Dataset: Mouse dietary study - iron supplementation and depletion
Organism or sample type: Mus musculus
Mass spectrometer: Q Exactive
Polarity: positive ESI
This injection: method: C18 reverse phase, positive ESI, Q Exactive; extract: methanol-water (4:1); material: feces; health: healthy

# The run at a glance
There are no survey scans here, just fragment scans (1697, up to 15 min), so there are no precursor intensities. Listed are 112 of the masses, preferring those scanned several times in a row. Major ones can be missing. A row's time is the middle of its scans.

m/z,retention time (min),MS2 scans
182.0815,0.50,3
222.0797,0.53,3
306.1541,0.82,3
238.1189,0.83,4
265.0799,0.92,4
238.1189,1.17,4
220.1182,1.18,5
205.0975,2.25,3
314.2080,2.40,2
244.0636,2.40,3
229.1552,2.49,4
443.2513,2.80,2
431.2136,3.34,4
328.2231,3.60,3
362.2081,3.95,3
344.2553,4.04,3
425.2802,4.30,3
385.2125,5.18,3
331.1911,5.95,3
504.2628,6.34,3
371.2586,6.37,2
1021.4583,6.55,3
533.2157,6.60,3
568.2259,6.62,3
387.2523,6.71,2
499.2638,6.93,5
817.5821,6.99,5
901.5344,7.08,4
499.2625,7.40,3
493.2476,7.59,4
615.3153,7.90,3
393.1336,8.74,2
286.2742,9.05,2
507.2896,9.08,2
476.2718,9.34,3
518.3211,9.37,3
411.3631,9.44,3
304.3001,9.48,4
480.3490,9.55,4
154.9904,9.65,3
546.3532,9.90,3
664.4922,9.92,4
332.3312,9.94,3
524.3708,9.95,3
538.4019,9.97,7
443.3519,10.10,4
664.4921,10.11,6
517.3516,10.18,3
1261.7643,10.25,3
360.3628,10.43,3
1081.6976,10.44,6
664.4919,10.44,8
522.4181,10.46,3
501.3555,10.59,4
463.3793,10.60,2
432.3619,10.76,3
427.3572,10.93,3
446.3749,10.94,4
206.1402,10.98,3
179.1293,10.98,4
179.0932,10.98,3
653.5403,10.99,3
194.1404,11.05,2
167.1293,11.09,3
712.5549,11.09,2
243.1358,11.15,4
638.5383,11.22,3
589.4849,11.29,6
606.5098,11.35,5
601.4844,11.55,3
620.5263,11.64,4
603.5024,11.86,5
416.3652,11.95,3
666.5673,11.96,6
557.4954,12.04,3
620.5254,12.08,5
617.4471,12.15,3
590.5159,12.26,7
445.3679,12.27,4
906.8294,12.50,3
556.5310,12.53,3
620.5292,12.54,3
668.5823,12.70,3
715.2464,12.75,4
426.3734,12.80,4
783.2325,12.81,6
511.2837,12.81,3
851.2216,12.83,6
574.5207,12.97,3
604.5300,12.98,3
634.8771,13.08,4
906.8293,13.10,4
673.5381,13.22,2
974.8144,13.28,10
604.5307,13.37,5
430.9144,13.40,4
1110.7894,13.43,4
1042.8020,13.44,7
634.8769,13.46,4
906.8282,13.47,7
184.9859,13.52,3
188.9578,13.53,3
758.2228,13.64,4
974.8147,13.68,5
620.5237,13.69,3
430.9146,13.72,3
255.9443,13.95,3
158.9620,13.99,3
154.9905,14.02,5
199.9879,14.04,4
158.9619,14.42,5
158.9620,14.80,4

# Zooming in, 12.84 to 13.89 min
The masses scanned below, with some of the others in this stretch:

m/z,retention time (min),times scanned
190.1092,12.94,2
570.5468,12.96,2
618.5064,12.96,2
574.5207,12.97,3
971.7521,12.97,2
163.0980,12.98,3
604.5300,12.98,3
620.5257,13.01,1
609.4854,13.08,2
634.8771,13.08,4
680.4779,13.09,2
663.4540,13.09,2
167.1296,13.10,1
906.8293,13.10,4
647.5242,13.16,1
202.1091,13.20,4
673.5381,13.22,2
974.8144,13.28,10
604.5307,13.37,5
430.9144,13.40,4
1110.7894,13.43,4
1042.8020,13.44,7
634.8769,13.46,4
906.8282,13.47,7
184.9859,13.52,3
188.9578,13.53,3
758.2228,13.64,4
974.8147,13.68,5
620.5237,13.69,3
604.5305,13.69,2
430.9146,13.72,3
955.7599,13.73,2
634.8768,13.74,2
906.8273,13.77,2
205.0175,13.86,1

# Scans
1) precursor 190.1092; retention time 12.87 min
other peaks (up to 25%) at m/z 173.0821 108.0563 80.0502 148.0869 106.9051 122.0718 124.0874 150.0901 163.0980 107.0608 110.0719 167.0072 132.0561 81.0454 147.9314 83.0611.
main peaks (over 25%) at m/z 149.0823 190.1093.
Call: The ion is C9H12N5+. Confidence 0.99.
Assigned peaks: 80.0502 C5H6N+ (C4H6N4 lost); 81.0454 C4H5N2+ (C5H7N3 lost); 107.0608 C6H7N2+ (C3H5N3 lost); 108.0563 C5H6N3+ (C4H6N2 lost); 110.0719 C5H8N3+ (C4H4N2 lost); 122.0718 C6H8N3+ (C3H4N2 lost); 124.0874 C6H10N3+ (C3H2N2 lost); 132.0561 C7H6N3+ (C2H6N2 lost); 148.0869 C8H10N3+ (CH2N2 lost); 149.0823 C7H9N4+ (C2H3N lost); 150.0901 C7H10N4+•; 163.0980 C8H11N4+ (HCN lost); 173.0821 C9H9N4+ (NH3 lost); 190.1093 precursor

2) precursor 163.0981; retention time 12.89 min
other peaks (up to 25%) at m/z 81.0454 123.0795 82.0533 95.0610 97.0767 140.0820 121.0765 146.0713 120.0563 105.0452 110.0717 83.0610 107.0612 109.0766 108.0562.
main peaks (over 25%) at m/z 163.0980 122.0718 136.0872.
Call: The ion is C8H11N4+. Confidence 1.00.
Assigned peaks: 81.0454 C4H5N2+ (C4H6N2 lost); 95.0610 C5H7N2+ (C3H4N2 lost); 97.0767 C5H9N2+ (C3H2N2 lost); 121.0765 C7H9N2+ (CH2N2 lost); 122.0718 C6H8N3+ (C2H3N lost); 123.0795 C6H9N3+•; 136.0872 C7H10N3+ (HCN lost); 146.0713 C8H8N3+ (NH3 lost); 163.0980 precursor

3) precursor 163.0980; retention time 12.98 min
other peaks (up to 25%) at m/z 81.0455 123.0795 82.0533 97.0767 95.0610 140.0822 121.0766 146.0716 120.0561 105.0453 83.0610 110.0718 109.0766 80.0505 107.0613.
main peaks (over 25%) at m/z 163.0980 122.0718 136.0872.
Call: The ion is C8H11N4+. Confidence 1.00.
Assigned peaks: 81.0455 C4H5N2+ (C4H6N2 lost); 95.0610 C5H7N2+ (C3H4N2 lost); 97.0767 C5H9N2+ (C3H2N2 lost); 121.0766 C7H9N2+ (CH2N2 lost); 122.0718 C6H8N3+ (C2H3N lost); 123.0795 C6H9N3+•; 136.0872 C7H10N3+ (HCN lost); 146.0716 C8H8N3+ (NH3 lost); 163.0980 precursor

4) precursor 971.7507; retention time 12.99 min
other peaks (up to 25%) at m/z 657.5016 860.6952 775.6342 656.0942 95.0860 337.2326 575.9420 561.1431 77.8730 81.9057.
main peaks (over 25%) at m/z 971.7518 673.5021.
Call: Best ion formula, uncertain: C57H104NaO10+. This ion alone may not settle the call.

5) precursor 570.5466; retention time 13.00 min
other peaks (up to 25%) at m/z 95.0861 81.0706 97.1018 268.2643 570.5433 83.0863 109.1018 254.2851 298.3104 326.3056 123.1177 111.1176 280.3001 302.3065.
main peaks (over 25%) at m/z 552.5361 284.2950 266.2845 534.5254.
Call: Likely formula C35H71NO4 ([M+H]+, ion C35H72NO4+). Confidence 0.99.
Assigned peaks: 81.0706 C6H9+; 83.0863 C6H11+; 95.0861 C7H11+; 97.1018 C7H13+; 109.1018 C8H13+; 111.1176 C8H15+; 123.1177 C9H15+; 254.2851 C17H36N+; 266.2845 C18H36N+; 268.2643 C17H34NO+; 284.2950 C18H38NO+; 298.3104 C19H40NO+; 326.3056 C20H40NO2+; 534.5254 C35H68NO2+ (2 H2O lost); 552.5361 C35H70NO3+ (H2O lost); 570.5433 precursor

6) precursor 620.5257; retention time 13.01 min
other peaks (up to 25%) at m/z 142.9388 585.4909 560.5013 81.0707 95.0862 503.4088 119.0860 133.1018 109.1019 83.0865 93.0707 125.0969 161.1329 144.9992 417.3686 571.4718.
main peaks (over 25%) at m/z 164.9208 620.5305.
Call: Neutral losses: H2O + NH3 to 585.4909. By mass alone: 95.0862 C7H11+, 81.0707 C6H9+.

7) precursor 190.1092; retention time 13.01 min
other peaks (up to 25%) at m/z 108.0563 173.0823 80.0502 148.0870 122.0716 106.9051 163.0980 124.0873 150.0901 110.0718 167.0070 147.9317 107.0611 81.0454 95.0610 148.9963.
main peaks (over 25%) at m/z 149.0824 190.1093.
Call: The ion is C9H12N5+. Confidence 0.99.
Assigned peaks: 80.0502 C5H6N+ (C4H6N4 lost); 81.0454 C4H5N2+ (C5H7N3 lost); 95.0610 C5H7N2+ (C4H5N3 lost); 107.0611 C6H7N2+ (C3H5N3 lost); 108.0563 C5H6N3+ (C4H6N2 lost); 110.0718 C5H8N3+ (C4H4N2 lost); 122.0716 C6H8N3+ (C3H4N2 lost); 124.0873 C6H10N3+ (C3H2N2 lost); 148.0870 C8H10N3+ (CH2N2 lost); 149.0824 C7H9N4+ (C2H3N lost); 163.0980 C8H11N4+ (HCN lost); 173.0823 C9H9N4+ (NH3 lost); 190.1093 precursor

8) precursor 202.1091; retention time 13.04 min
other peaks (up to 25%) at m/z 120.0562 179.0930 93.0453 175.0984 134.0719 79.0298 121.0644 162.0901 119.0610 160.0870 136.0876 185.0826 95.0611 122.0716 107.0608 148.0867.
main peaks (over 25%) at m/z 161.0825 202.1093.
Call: The ion is C10H12N5+. Confidence 0.99.
Assigned peaks: 79.0298 C4H3N2+ (C6H9N3 lost); 93.0453 C5H5N2+ (C5H7N3 lost); 120.0562 C6H6N3+ (C4H6N2 lost); 134.0719 C7H8N3+ (C3H4N2 lost); 161.0825 C8H9N4+ (C2H3N lost); 175.0984 C9H11N4+ (HCN lost); 202.1093 precursor

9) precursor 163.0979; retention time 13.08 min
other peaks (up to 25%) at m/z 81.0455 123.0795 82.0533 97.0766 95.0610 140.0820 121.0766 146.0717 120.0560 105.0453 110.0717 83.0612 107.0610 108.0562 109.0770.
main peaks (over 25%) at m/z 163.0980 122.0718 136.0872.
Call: The ion is C8H11N4+. Confidence 1.00.
Assigned peaks: 81.0455 C4H5N2+ (C4H6N2 lost); 95.0610 C5H7N2+ (C3H4N2 lost); 97.0766 C5H9N2+ (C3H2N2 lost); 121.0766 C7H9N2+ (CH2N2 lost); 122.0718 C6H8N3+ (C2H3N lost); 123.0795 C6H9N3+•; 136.0872 C7H10N3+ (HCN lost); 146.0717 C8H8N3+ (NH3 lost); 163.0980 precursor

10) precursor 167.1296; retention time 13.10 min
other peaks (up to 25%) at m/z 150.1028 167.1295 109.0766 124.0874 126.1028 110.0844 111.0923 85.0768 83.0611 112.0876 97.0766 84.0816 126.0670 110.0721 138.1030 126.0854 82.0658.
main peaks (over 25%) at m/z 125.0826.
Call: The ion is C8H15N4+. Confidence 1.00.
Assigned peaks: 109.0766 C6H9N2+ (C2H6N2 lost); 124.0874 C6H10N3+ (C2H5N lost); 125.0826 C5H9N4+ (C3H6 lost); 126.1028 C6H12N3+ (C2H3N lost); 150.1028 C8H12N3+ (NH3 lost); 167.1295 precursor

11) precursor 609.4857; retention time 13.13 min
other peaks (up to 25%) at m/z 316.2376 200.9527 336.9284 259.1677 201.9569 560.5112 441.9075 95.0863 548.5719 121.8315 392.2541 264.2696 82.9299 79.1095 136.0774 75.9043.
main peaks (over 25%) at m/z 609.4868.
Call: The ion is C38H66NaO4+. Confidence 0.97. Class: Fatty Acyls. This ion alone may not settle the call.
Assigned peaks: 95.0863 C7H11+; 259.1677 C15H24NaO2+; 609.4868 precursor

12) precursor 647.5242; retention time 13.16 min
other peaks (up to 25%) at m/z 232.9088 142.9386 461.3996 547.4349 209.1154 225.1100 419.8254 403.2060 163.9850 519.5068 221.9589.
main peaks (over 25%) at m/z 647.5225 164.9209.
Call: Reads as inorganic or metal-containing ion. Confidence 0.65.

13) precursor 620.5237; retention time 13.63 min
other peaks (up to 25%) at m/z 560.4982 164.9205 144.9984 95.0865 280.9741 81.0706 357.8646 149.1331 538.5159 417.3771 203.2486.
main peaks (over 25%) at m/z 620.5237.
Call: By mass alone: 149.1331 C11H17+, 81.0706 C6H9+.

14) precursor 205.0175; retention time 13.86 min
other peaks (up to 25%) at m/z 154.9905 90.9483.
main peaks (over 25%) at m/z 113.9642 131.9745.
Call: Reads as inorganic or metal-containing ion. Confidence 0.80.

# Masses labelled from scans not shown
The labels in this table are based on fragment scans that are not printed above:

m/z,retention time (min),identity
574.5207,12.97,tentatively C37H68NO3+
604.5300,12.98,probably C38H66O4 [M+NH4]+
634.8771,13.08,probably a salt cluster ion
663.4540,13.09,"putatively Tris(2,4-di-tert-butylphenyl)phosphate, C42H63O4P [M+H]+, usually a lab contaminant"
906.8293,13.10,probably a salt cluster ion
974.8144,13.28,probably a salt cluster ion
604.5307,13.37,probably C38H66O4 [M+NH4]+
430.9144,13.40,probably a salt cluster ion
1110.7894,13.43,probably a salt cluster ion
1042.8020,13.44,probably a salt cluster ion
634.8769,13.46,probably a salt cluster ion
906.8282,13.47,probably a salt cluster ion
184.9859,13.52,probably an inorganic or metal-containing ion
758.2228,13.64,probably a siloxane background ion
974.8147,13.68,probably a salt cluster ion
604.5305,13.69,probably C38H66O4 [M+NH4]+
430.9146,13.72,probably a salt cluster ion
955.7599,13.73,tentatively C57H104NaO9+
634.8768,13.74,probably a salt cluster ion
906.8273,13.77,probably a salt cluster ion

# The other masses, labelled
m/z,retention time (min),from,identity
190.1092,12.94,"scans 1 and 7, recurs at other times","C9H12N5+ (perhaps background, or a peak's tail)"
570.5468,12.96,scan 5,probably C35H71NO4 [M+H]+
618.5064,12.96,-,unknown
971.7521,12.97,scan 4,tentatively C57H104NaO10+
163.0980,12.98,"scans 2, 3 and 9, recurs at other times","C8H11N4+ (perhaps background, or a peak's tail)"
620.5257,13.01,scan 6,unknown
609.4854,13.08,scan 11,probably C38H66NaO4+
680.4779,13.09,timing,"probably [M+NH4]+ of the molecule that gives 663.4540 (putatively Tris(2,4-di-tert-butylphenyl)phosphate), usually a lab contaminant"
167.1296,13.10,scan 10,C8H15N4+
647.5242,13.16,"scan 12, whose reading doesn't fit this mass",unknown
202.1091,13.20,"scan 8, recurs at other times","C10H12N5+ (perhaps background, or a peak's tail)"
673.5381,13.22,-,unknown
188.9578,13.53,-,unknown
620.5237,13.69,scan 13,unknown
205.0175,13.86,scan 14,probably an inorganic or metal-containing ion

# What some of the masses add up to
- At 13.09 min, 2 masses probably come from one molecule, putatively Tris(2,4-di-tert-butylphenyl)phosphate (C42H63O4P), usually a lab contaminant: 663.4540 [M+H]+ and 680.4779 [M+NH4]+.